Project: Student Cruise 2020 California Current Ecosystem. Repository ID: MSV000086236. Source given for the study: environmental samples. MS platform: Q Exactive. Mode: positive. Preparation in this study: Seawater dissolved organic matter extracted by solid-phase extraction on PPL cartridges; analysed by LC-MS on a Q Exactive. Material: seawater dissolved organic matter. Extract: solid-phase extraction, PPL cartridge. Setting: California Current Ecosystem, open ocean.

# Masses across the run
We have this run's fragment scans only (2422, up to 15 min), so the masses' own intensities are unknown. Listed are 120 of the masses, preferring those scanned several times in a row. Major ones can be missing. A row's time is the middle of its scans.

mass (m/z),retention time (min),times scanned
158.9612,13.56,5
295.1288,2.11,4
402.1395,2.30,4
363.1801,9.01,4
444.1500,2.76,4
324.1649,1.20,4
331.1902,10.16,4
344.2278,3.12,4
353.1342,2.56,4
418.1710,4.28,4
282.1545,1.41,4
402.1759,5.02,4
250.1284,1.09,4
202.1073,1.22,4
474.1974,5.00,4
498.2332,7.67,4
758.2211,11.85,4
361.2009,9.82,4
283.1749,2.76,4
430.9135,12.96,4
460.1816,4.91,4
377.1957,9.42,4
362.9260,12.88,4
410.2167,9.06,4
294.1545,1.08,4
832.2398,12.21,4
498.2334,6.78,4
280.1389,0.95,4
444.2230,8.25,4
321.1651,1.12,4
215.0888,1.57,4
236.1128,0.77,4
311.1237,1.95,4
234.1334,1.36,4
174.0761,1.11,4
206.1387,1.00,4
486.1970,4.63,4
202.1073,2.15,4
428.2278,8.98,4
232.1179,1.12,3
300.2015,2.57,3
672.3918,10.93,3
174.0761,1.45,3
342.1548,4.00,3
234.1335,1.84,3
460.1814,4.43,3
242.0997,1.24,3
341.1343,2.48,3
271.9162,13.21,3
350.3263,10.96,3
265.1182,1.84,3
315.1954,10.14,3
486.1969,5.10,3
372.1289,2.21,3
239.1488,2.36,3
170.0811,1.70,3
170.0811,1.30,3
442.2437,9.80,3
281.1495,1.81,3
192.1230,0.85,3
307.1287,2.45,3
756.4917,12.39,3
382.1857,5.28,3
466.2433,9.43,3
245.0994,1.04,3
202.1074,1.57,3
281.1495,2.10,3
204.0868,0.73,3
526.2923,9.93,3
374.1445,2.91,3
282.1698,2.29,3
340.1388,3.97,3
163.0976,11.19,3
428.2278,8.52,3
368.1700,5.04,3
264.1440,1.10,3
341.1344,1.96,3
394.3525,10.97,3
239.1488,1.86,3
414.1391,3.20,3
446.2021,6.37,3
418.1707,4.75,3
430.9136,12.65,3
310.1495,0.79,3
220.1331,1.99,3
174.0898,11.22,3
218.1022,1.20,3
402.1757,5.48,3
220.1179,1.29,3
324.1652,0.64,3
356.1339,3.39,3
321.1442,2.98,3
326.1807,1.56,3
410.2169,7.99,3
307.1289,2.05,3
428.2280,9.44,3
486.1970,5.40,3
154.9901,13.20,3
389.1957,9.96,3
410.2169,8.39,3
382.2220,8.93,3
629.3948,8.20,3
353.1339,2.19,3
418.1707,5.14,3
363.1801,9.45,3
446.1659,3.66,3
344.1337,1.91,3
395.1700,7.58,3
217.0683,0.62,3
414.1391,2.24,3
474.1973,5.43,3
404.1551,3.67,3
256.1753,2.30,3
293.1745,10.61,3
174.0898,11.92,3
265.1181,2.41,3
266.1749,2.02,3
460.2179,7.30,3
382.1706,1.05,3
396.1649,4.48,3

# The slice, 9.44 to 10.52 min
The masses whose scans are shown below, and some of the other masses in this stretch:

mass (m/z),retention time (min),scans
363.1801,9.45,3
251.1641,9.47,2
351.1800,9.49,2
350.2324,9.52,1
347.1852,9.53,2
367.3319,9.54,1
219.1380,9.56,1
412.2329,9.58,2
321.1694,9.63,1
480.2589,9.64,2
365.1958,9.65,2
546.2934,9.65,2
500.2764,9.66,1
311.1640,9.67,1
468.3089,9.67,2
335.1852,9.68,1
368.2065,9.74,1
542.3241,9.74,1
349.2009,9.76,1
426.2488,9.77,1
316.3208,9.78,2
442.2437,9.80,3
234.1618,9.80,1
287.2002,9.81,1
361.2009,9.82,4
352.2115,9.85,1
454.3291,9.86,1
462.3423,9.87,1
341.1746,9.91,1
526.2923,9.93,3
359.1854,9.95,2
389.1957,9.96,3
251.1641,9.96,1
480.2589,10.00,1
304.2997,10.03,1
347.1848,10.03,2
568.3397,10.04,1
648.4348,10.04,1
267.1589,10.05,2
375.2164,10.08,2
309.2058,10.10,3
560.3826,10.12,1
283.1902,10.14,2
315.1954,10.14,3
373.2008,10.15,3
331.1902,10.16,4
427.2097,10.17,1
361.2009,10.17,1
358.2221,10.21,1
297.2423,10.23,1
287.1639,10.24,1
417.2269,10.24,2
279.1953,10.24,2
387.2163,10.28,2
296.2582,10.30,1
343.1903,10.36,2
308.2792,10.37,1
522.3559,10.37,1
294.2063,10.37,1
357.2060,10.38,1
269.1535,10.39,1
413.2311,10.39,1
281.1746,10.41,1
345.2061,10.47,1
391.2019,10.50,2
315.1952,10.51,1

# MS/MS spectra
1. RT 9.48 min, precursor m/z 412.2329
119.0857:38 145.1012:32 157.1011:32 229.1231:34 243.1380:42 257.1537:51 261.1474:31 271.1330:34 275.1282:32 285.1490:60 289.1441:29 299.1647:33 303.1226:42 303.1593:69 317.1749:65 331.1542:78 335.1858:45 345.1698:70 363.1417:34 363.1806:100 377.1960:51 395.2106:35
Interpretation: Likely formula C21H30O7 ([M+NH4]+, ion C21H34NO7+).
Assigned peaks:
- 377.1960 C21H29O6+ loss of H2O + NH3
- 363.1806 C20H27O6+
- 345.1698 C20H25O5+
- 335.1858 C19H27O5+ loss of C2H7NO2
- 331.1542 C19H23O5+
- 317.1749 C19H25O4+
- 303.1593 C18H23O4+
- 299.1647 C19H23O3+
- 285.1490 C18H21O3+
- 157.1011 C12H13+
- 145.1012 C11H13+
- 119.0857 C9H11+

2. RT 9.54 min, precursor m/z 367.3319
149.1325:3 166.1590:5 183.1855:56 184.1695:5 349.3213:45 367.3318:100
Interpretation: The ion is C22H43N2O2+.
Assigned peaks:
- 367.3318 C22H43N2O2+ (precursor)
- 349.3213 C22H41N2O+ loss of H2O
- 184.1695 C11H22NO+
- 183.1855 C11H23N2+
- 166.1590 C11H20N+
- 149.1325 C11H17+

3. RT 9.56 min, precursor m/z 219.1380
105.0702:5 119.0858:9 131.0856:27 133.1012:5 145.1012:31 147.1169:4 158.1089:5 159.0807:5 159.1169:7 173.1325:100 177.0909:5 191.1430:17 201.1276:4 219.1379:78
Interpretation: The ion is C14H19O2+.
Assigned peaks:
- 219.1379 C14H19O2+ (precursor)
- 201.1276 C14H17O+ loss of H2O
- 191.1430 C13H19O+ loss of CO
- 177.0909 C11H13O2+ loss of C3H6
- 173.1325 C13H17+ loss of CH2O2
- 159.1169 C12H15+ loss of C2H4O2
- 159.0807 C11H11O+ loss of C3H8O
- 147.1169 C11H15+ loss of C3H4O2
- 145.1012 C11H13+ loss of C3H6O2
- 133.1012 C10H13+ loss of C4H6O2
- 131.0856 C10H11+ loss of C4H8O2
- 119.0858 C9H11+
- 105.0702 C8H9+

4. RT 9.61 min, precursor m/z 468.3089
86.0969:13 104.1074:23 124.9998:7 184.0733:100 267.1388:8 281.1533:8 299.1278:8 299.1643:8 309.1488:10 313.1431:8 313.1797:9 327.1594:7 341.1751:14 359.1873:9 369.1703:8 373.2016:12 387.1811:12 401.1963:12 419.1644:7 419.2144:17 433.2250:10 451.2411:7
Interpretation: LPC 14:0, C22H46NO7P, [M+H]+; lysophosphatidylcholine by its class-specific fragments. The spectrum gives chain length, not branching or attachment site.
Assigned peaks:
- 184.0733 C5H15NO4P+
- 124.9998 C2H6O4P+
- 104.1074 C5H14NO+
- 86.0969 C5H12N+

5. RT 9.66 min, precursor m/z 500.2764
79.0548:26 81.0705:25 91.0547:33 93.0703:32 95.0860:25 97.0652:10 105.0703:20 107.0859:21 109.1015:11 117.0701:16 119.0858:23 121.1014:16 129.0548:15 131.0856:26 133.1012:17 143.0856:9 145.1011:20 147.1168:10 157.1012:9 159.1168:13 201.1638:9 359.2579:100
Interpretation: lysophosphatidylethanolamine; LPE 20:5; C25H42NO7P; [M+H]+.
Assigned peaks:
- 359.2579 C23H35O3+
- 201.1638 C15H21+
- 159.1168 C12H15+
- 157.1012 C12H13+
- 147.1168 C11H15+
- 145.1011 C11H13+
- 143.0856 C11H11+
- 133.1012 C10H13+
- 131.0856 C10H11+
- 129.0548 C6H9O3+
- 121.1014 C9H13+
- 119.0858 C9H11+
- 117.0701 C9H9+
- 109.1015 C8H13+
- 107.0859 C8H11+
- 105.0703 C8H9+
- 97.0652 C6H9O+
- 95.0860 C7H11+
- 93.0703 C7H9+
- 91.0547 C7H7+
- 81.0705 C6H9+
- 79.0548 C6H7+

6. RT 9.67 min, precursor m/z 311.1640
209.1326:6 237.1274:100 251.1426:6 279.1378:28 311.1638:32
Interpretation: The ion is C20H23O3+.
Assigned peaks:
- 311.1638 C20H23O3+ (precursor)
- 279.1378 C19H19O2+ loss of CH4O
- 251.1426 C18H19O+ loss of C2H4O2
- 237.1274 C17H17O+ loss of C3H6O2
- 209.1326 C16H17+

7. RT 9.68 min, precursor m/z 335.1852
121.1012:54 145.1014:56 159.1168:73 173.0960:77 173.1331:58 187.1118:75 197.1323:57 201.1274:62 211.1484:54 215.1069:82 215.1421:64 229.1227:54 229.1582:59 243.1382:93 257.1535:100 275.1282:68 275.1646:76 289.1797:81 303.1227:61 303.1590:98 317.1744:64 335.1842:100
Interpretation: The ion is C19H27O5+.
Assigned peaks:
- 335.1842 C19H27O5+ (precursor)
- 317.1744 C19H25O4+ loss of H2O
- 303.1590 C18H23O4+ loss of CH4O
- 289.1797 C18H25O3+ loss of CH2O2
- 275.1646 C17H23O3+ loss of C2H4O2
- 275.1282 C16H19O4+ loss of C3H8O
- 257.1535 C17H21O2+ loss of C2H6O3
- 243.1382 C16H19O2+ loss of C3H8O3
- 229.1582 C16H21O+
- 229.1227 C15H17O2+
- 215.1069 C14H15O2+
- 211.1484 C16H19+
- 201.1274 C14H17O+
- 197.1323 C15H17+
- 187.1118 C13H15O+
- 173.1331 C13H17+
- 173.0960 C12H13O+
- 159.1168 C12H15+
- 145.1014 C11H13+
- 121.1012 C9H13+

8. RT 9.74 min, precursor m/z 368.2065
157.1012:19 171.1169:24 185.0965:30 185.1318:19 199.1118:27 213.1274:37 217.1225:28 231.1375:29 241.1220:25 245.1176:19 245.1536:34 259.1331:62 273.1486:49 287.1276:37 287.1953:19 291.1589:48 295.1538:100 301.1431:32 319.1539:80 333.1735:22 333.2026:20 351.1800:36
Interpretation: Likely formula C19H26O6 ([M+NH4]+, ion C19H30NO6+).
Assigned peaks:
- 351.1800 C19H27O6+ loss of NH3
- 319.1539 C18H23O5+
- 301.1431 C18H21O4+
- 295.1538 C16H23O5+ loss of C3H7NO
- 291.1589 C17H23O4+ loss of C2H7NO2
- 287.1276 C17H19O4+
- 273.1486 C17H21O3+
- 259.1331 C16H19O3+
- 245.1536 C16H21O2+
- 241.1220 C16H17O2+
- 231.1375 C15H19O2+
- 217.1225 C14H17O2+
- 199.1118 C14H15O+
- 185.0965 C13H13O+
- 171.1169 C13H15+
- 157.1012 C12H13+

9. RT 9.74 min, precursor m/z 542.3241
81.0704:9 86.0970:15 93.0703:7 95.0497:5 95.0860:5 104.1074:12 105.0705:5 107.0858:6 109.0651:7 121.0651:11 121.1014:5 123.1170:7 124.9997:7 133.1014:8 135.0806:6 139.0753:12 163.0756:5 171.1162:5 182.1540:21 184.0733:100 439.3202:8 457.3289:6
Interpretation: LPC 20:5, C28H48NO7P, [M+H]+; lysophosphatidylcholine by its class-specific fragments.
Assigned peaks:
- 184.0733 C5H15NO4P+
- 182.1540 C11H20NO+
- 171.1162 C13H15+
- 163.0756 C10H11O2+
- 139.0753 C8H11O2+
- 135.0806 C9H11O+
- 133.1014 C10H13+
- 124.9997 C2H6O4P+
- 123.1170 C9H15+
- 121.1014 C9H13+
- 121.0651 C8H9O+
- 109.0651 C7H9O+
- 107.0858 C8H11+
- 105.0705 C8H9+
- 104.1074 C5H14NO+
- 95.0860 C7H11+
- 95.0497 C6H7O+
- 93.0703 C7H9+
- 86.0970 C5H12N+
- 81.0704 C6H9+

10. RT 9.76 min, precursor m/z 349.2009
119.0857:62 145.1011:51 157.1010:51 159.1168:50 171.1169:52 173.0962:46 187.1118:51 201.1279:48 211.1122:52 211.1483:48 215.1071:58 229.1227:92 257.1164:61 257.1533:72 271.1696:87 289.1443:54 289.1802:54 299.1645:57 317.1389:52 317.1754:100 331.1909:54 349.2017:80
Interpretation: The ion is C20H29O5+.
Assigned peaks:
- 349.2017 C20H29O5+ (precursor)
- 331.1909 C20H27O4+ loss of H2O
- 317.1754 C19H25O4+ loss of CH4O
- 299.1645 C19H23O3+
- 289.1802 C18H25O3+ loss of C2H4O2
- 289.1443 C17H21O4+ loss of C3H8O
- 271.1696 C18H23O2+ loss of C2H6O3
- 257.1533 C17H21O2+ loss of C3H8O3
- 229.1227 C15H17O2+
- 215.1071 C14H15O2+
- 211.1483 C16H19+
- 201.1279 C14H17O+
- 187.1118 C13H15O+
- 173.0962 C12H13O+
- 171.1169 C13H15+
- 159.1168 C12H15+
- 157.1010 C12H13+
- 145.1011 C11H13+
- 119.0857 C9H11+

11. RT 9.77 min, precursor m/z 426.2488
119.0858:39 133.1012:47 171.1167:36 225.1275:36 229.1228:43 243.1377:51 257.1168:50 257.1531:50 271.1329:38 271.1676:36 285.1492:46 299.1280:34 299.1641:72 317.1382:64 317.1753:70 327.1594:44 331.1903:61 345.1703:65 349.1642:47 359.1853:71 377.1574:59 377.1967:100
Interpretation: Likely formula C22H32O7 ([M+NH4]+, ion C22H36NO7+).
Assigned peaks:
- 377.1967 C21H29O6+
- 359.1853 C21H27O5+
- 349.1642 C19H25O6+
- 345.1703 C20H25O5+
- 331.1903 C20H27O4+
- 327.1594 C20H23O4+
- 317.1753 C19H25O4+
- 299.1641 C19H23O3+
- 229.1228 C15H17O2+
- 225.1275 C16H17O+
- 171.1167 C13H15+
- 133.1012 C10H13+
- 119.0858 C9H11+

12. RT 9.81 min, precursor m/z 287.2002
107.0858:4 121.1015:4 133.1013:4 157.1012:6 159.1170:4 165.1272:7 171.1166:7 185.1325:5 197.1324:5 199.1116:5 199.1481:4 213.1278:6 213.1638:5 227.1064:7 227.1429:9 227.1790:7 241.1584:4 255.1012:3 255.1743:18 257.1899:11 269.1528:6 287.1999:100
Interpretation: The ion is C19H27O2+.
Assigned peaks:
- 287.1999 C19H27O2+ (precursor)
- 257.1899 C18H25O+ loss of CH2O
- 255.1743 C18H23O+ loss of CH4O
- 241.1584 C17H21O+ loss of C2H6O
- 227.1790 C17H23+ loss of C2H4O2
- 227.1429 C16H19O+ loss of C3H8O
- 213.1638 C16H21+ loss of C3H6O2
- 213.1278 C15H17O+ loss of C4H10O
- 199.1481 C15H19+ loss of C4H8O2
- 199.1116 C14H15O+ loss of C5H12O
- 197.1324 C15H17+ loss of C4H10O2
- 185.1325 C14H17+
- 171.1166 C13H15+
- 165.1272 C11H17O+
- 159.1170 C12H15+
- 157.1012 C12H13+
- 133.1013 C10H13+
- 121.1015 C9H13+
- 107.0858 C8H11+

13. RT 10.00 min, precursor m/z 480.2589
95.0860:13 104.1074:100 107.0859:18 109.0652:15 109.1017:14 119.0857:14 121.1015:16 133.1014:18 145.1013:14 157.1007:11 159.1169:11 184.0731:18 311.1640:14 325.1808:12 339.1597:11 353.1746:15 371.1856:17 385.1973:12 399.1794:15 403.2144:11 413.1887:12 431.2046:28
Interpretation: The ion is C25H38NO8+.
Assigned peaks:
- 371.1856 C22H27O5+
- 353.1746 C22H25O4+
- 159.1169 C12H15+
- 157.1007 C12H13+
- 145.1013 C11H13+
- 133.1014 C10H13+
- 121.1015 C9H13+
- 119.0857 C9H11+
- 109.1017 C8H13+
- 109.0652 C7H9O+
- 107.0859 C8H11+
- 95.0860 C7H11+

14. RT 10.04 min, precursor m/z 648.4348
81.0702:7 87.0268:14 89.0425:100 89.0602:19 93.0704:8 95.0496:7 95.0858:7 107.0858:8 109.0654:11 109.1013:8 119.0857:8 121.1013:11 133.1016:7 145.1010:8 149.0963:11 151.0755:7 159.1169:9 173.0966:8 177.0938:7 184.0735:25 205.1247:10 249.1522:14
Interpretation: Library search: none. Formula: undetermined. By mass alone: 159.1169 C12H15+, 149.0963 C10H13O+, 145.1010 C11H13+, 133.1016 C10H13+, 121.1013 C9H13+, 119.0857 C9H11+, 109.1013 C8H13+, 109.0654 C7H9O+, 107.0858 C8H11+, 95.0858 C7H11+, 95.0496 C6H7O+, 93.0704 C7H9+, 89.0602 C4H9O2+, 81.0702 C6H9+.

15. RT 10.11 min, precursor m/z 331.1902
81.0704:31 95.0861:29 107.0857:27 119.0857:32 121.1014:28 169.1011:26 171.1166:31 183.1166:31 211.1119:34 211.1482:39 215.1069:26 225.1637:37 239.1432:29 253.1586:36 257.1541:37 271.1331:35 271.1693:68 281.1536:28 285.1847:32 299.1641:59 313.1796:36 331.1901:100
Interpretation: The ion is C20H27O4+.
Assigned peaks:
- 331.1901 C20H27O4+ (precursor)
- 313.1796 C20H25O3+ loss of H2O
- 299.1641 C19H23O3+ loss of CH4O
- 285.1847 C19H25O2+ loss of CH2O2
- 281.1536 C19H21O2+
- 271.1693 C18H23O2+ loss of C2H4O2
- 271.1331 C17H19O3+ loss of C3H8O
- 257.1541 C17H21O2+ loss of C3H6O2
- 253.1586 C18H21O+ loss of C2H6O3
- 239.1432 C17H19O+ loss of C3H8O3
- 225.1637 C17H21+
- 215.1069 C14H15O2+
- 211.1482 C16H19+
- 211.1119 C15H15O+
- 183.1166 C14H15+
- 171.1166 C13H15+
- 169.1011 C13H13+
- 121.1014 C9H13+
- 119.0857 C9H11+
- 107.0857 C8H11+
- 95.0861 C7H11+
- 81.0704 C6H9+

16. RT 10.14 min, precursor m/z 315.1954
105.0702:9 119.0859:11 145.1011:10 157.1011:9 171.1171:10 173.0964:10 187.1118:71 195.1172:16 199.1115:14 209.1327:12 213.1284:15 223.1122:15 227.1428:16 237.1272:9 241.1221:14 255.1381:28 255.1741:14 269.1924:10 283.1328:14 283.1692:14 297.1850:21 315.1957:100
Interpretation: The ion is C20H27O3+.
Assigned peaks:
- 315.1957 C20H27O3+ (precursor)
- 297.1850 C20H25O2+ loss of H2O
- 283.1692 C19H23O2+ loss of CH4O
- 255.1741 C18H23O+ loss of C2H4O2
- 255.1381 C17H19O2+ loss of C3H8O
- 241.1221 C16H17O2+ loss of C4H10O
- 237.1272 C17H17O+
- 227.1428 C16H19O+ loss of C4H8O2
- 213.1284 C15H17O+
- 209.1327 C16H17+
- 199.1115 C14H15O+
- 195.1172 C15H15+
- 187.1118 C13H15O+
- 173.0964 C12H13O+
- 171.1171 C13H15+
- 157.1011 C12H13+
- 145.1011 C11H13+
- 119.0859 C9H11+
- 105.0702 C8H9+

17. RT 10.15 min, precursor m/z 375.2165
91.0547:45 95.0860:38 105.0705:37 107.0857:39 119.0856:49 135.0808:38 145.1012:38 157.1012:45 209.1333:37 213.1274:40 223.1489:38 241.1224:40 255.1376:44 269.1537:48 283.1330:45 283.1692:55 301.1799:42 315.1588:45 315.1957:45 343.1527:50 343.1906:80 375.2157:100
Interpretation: The ion is C22H31O5+.
Assigned peaks:
- 375.2157 C22H31O5+ (precursor)
- 343.1906 C21H27O4+ loss of CH4O
- 315.1957 C20H27O3+ loss of C2H4O2
- 315.1588 C19H23O4+ loss of C3H8O
- 301.1799 C19H25O3+ loss of C3H6O2
- 283.1692 C19H23O2+ loss of C3H8O3
- 269.1537 C18H21O2+
- 255.1376 C17H19O2+
- 241.1224 C16H17O2+
- 223.1489 C17H19+
- 213.1274 C15H17O+
- 209.1333 C16H17+
- 157.1012 C12H13+
- 145.1012 C11H13+
- 135.0808 C9H11O+
- 119.0856 C9H11+
- 107.0857 C8H11+
- 105.0705 C8H9+
- 95.0860 C7H11+
- 91.0547 C7H7+

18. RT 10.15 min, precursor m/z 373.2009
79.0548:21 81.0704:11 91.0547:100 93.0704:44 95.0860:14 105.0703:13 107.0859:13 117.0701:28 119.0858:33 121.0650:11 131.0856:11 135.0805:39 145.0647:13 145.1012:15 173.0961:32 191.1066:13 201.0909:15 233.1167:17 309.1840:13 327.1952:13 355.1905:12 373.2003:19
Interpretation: The ion is C22H29O5+.
Assigned peaks:
- 373.2003 C22H29O5+ (precursor)
- 355.1905 C22H27O4+ loss of H2O
- 327.1952 C21H27O3+ loss of CH2O2
- 201.0909 C13H13O2+
- 191.1066 C12H15O2+
- 173.0961 C12H13O+
- 145.1012 C11H13+
- 145.0647 C10H9O+
- 135.0805 C9H11O+
- 131.0856 C10H11+
- 121.0650 C8H9O+
- 119.0858 C9H11+
- 117.0701 C9H9+
- 107.0859 C8H11+
- 105.0703 C8H9+
- 95.0860 C7H11+
- 93.0704 C7H9+
- 91.0547 C7H7+
- 81.0704 C6H9+
- 79.0548 C6H7+

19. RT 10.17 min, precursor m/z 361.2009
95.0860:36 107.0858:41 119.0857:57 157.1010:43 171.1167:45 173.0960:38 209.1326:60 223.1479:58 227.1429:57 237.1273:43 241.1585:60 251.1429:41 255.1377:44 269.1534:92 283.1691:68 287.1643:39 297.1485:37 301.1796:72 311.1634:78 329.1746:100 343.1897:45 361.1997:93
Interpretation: The ion is C21H29O5+.
Assigned peaks:
- 361.1997 C21H29O5+ (precursor)
- 329.1746 C20H25O4+ loss of CH4O
- 301.1796 C19H25O3+ loss of C2H4O2
- 297.1485 C19H21O3+
- 287.1643 C18H23O3+ loss of C3H6O2
- 283.1691 C19H23O2+ loss of C2H6O3
- 269.1534 C18H21O2+ loss of C3H8O3
- 255.1377 C17H19O2+
- 251.1429 C18H19O+
- 241.1585 C17H21O+
- 227.1429 C16H19O+
- 223.1479 C17H19+
- 209.1326 C16H17+
- 173.0960 C12H13O+
- 171.1167 C13H15+
- 157.1010 C12H13+
- 119.0857 C9H11+
- 107.0858 C8H11+
- 95.0860 C7H11+

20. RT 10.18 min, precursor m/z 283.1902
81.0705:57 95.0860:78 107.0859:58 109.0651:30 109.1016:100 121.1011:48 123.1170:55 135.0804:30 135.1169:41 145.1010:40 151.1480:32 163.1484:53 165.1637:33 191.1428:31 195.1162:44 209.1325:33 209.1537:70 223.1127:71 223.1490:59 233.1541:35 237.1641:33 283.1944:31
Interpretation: The ion is C16H27O4+. Another ion of the same compound would help confirm this.
Assigned peaks:
- 233.1541 C15H21O2+
- 209.1537 C13H21O2+ loss of C3H6O2
- 191.1428 C13H19O+ loss of C3H8O3
- 165.1637 C12H21+
- 163.1484 C12H19+
- 151.1480 C11H19+
- 145.1010 C11H13+
- 135.1169 C10H15+
- 135.0804 C9H11O+
- 123.1170 C9H15+
- 121.1011 C9H13+
- 109.1016 C8H13+
- 109.0651 C7H9O+
- 107.0859 C8H11+
- 95.0860 C7H11+
- 81.0705 C6H9+

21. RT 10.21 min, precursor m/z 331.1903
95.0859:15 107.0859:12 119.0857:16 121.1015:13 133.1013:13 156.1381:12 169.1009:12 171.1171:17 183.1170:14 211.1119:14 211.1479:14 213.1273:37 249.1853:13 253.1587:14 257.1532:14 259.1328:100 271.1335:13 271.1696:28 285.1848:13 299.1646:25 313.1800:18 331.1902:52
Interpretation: The ion is C20H27O4+.
Assigned peaks:
- 331.1902 C20H27O4+ (precursor)
- 313.1800 C20H25O3+ loss of H2O
- 299.1646 C19H23O3+ loss of CH4O
- 285.1848 C19H25O2+ loss of CH2O2
- 271.1696 C18H23O2+ loss of C2H4O2
- 271.1335 C17H19O3+ loss of C3H8O
- 259.1328 C16H19O3+ loss of C4H8O
- 257.1532 C17H21O2+ loss of C3H6O2
- 253.1587 C18H21O+ loss of C2H6O3
- 249.1853 C16H25O2+ loss of C4H2O2
- 213.1273 C15H17O+
- 211.1479 C16H19+
- 211.1119 C15H15O+
- 183.1170 C14H15+
- 171.1171 C13H15+
- 169.1009 C13H13+
- 133.1013 C10H13+
- 121.1015 C9H13+
- 119.0857 C9H11+
- 107.0859 C8H11+
- 95.0859 C7H11+

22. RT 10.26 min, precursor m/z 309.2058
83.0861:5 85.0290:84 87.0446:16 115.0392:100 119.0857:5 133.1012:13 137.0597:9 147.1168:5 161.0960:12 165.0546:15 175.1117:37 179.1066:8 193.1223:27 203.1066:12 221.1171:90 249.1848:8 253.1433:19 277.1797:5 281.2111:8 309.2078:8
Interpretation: Likely formula C18H28O4 ([M+H]+, ion C18H29O4+).
Assigned peaks:
- 309.2078 C18H29O4+ (precursor)
- 281.2111 C17H29O3+ loss of CO
- 277.1797 C17H25O3+ loss of CH4O
- 253.1433 C14H21O4+ loss of C4H8
- 249.1848 C16H25O2+ loss of C2H4O2
- 221.1171 C13H17O3+ loss of C5H12O
- 193.1223 C12H17O2+
- 179.1066 C11H15O2+
- 175.1117 C12H15O+
- 165.0546 C9H9O3+
- 161.0960 C11H13O+
- 147.1168 C11H15+
- 137.0597 C8H9O2+
- 133.1012 C10H13+
- 119.0857 C9H11+
- 115.0392 C5H7O3+
- 87.0446 C4H7O2+
- 85.0290 C4H5O2+
- 83.0861 C6H11+

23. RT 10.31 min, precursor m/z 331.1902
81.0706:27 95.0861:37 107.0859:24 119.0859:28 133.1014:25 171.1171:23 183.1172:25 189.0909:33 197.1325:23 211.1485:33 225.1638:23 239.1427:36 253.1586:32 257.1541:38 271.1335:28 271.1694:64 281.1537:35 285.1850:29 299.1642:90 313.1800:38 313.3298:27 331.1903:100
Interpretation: The ion is C20H27O4+.
Assigned peaks:
- 331.1903 C20H27O4+ (precursor)
- 313.1800 C20H25O3+ loss of H2O
- 299.1642 C19H23O3+ loss of CH4O
- 285.1850 C19H25O2+ loss of CH2O2
- 281.1537 C19H21O2+
- 271.1694 C18H23O2+ loss of C2H4O2
- 271.1335 C17H19O3+ loss of C3H8O
- 257.1541 C17H21O2+ loss of C3H6O2
- 253.1586 C18H21O+ loss of C2H6O3
- 239.1427 C17H19O+ loss of C3H8O3
- 225.1638 C17H21+
- 211.1485 C16H19+
- 197.1325 C15H17+
- 189.0909 C12H13O2+
- 183.1172 C14H15+
- 171.1171 C13H15+
- 133.1014 C10H13+
- 119.0859 C9H11+
- 107.0859 C8H11+
- 95.0861 C7H11+
- 81.0706 C6H9+

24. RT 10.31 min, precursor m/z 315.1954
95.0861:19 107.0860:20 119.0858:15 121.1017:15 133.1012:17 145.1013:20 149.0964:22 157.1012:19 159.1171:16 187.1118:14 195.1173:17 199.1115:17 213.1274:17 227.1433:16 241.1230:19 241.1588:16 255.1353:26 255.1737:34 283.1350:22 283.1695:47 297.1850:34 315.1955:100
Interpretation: The ion is C20H27O3+.
Assigned peaks:
- 315.1955 C20H27O3+ (precursor)
- 297.1850 C20H25O2+ loss of H2O
- 283.1695 C19H23O2+ loss of CH4O
- 241.1588 C17H21O+ loss of C3H6O2
- 241.1230 C16H17O2+ loss of C4H10O
- 227.1433 C16H19O+ loss of C4H8O2
- 213.1274 C15H17O+
- 199.1115 C14H15O+
- 195.1173 C15H15+
- 187.1118 C13H15O+
- 159.1171 C12H15+
- 157.1012 C12H13+
- 149.0964 C10H13O+
- 145.1013 C11H13+
- 133.1012 C10H13+
- 121.1017 C9H13+
- 119.0858 C9H11+
- 107.0860 C8H11+
- 95.0861 C7H11+

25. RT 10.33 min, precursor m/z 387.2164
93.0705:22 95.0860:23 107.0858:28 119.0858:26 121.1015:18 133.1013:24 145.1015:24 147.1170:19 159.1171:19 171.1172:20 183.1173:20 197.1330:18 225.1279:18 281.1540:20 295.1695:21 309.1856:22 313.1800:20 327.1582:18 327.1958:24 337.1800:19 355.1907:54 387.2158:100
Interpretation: The ion is C23H31O5+.
Assigned peaks:
- 387.2158 C23H31O5+ (precursor)
- 355.1907 C22H27O4+ loss of CH4O
- 337.1800 C22H25O3+
- 327.1958 C21H27O3+ loss of C2H4O2
- 313.1800 C20H25O3+ loss of C3H6O2
- 309.1856 C21H25O2+ loss of C2H6O3
- 295.1695 C20H23O2+ loss of C3H8O3
- 281.1540 C19H21O2+
- 225.1279 C16H17O+
- 197.1330 C15H17+
- 183.1173 C14H15+
- 171.1172 C13H15+
- 159.1171 C12H15+
- 147.1170 C11H15+
- 145.1015 C11H13+
- 133.1013 C10H13+
- 121.1015 C9H13+
- 119.0858 C9H11+
- 107.0858 C8H11+
- 95.0860 C7H11+
- 93.0705 C7H9+

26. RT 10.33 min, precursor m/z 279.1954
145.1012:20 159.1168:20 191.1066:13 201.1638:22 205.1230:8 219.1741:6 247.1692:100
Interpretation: The ion is C17H27O3+.
Assigned peaks:
- 247.1692 C16H23O2+ loss of CH4O
- 219.1741 C15H23O+ loss of C2H4O2
- 205.1230 C13H17O2+ loss of C4H10O
- 201.1638 C15H21+ loss of C2H6O3
- 191.1066 C12H15O2+ loss of C5H12O
- 159.1168 C12H15+
- 145.1012 C11H13+

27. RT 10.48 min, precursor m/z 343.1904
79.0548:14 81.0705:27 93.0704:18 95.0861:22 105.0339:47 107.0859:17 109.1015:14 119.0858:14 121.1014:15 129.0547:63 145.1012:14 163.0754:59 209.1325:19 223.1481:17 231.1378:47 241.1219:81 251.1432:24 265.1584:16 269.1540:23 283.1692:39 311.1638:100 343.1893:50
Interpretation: The ion is C21H27O4+.
Assigned peaks:
- 343.1893 C21H27O4+ (precursor)
- 311.1638 C20H23O3+ loss of CH4O
- 283.1692 C19H23O2+ loss of C2H4O2
- 269.1540 C18H21O2+ loss of C3H6O2
- 265.1584 C19H21O+ loss of C2H6O3
- 251.1432 C18H19O+ loss of C3H8O3
- 241.1219 C16H17O2+
- 231.1378 C15H19O2+
- 223.1481 C17H19+
- 209.1325 C16H17+
- 163.0754 C10H11O2+
- 145.1012 C11H13+
- 129.0547 C6H9O3+
- 121.1014 C9H13+
- 119.0858 C9H11+
- 109.1015 C8H13+
- 107.0859 C8H11+
- 105.0339 C7H5O+
- 95.0861 C7H11+
- 93.0704 C7H9+
- 81.0705 C6H9+
- 79.0548 C6H7+

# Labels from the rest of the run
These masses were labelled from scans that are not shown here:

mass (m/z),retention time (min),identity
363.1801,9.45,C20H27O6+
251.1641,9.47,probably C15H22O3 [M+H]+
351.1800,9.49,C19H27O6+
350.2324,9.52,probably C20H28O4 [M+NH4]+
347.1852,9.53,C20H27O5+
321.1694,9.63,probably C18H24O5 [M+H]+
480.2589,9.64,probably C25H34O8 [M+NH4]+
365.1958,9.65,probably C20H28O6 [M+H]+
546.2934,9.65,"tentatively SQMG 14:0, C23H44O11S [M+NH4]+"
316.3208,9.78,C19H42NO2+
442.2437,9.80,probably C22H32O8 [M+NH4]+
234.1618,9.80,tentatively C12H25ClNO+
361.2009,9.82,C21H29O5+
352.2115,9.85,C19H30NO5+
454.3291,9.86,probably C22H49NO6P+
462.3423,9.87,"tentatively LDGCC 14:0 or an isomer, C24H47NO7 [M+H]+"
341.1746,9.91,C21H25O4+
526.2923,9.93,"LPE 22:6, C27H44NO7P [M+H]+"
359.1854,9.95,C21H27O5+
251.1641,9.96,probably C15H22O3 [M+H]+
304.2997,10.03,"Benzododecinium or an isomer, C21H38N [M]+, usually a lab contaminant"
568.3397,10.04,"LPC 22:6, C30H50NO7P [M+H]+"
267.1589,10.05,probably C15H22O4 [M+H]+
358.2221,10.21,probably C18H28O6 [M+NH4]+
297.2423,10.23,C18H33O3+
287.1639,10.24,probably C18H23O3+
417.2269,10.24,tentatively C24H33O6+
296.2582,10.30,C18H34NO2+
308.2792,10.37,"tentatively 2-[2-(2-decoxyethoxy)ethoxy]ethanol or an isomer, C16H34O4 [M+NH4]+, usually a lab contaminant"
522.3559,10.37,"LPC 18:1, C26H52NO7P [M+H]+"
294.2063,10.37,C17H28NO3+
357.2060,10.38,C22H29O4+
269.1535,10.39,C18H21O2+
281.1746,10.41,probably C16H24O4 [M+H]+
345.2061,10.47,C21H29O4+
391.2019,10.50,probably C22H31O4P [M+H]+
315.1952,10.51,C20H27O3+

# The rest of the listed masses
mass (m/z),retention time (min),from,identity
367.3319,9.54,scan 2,C22H43N2O2+
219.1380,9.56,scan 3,C14H19O2+
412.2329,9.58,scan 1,probably C21H30O7 [M+NH4]+
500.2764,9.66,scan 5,"LPE 20:5, C25H42NO7P [M+H]+"
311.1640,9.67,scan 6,C20H23O3+
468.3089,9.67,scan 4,"LPC 14:0, C22H46NO7P [M+H]+"
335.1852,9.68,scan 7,C19H27O5+
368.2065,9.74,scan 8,probably C19H26O6 [M+NH4]+
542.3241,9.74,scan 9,"LPC 20:5, C28H48NO7P [M+H]+"
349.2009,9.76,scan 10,C20H29O5+
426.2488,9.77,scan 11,probably C22H32O7 [M+NH4]+
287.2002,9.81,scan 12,C19H27O2+
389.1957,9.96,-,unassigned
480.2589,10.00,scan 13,C25H38NO8+
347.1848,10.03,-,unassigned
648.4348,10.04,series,"probably a PEG-type polymer or detergent, in a series 44.026 Da apart in neutral mass"
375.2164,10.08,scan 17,C22H31O5+
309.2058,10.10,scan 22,probably C18H28O4 [M+H]+
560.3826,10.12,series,"probably a PEG-type polymer or detergent, in a series 44.026 Da apart in neutral mass"
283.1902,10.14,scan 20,probably C16H27O4+
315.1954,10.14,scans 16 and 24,C20H27O3+
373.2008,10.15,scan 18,C22H29O5+
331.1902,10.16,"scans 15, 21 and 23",C20H27O4+
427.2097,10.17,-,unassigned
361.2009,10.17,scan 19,C21H29O5+
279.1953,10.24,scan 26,C17H27O3+
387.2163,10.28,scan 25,C23H31O5+
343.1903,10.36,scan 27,C21H27O4+
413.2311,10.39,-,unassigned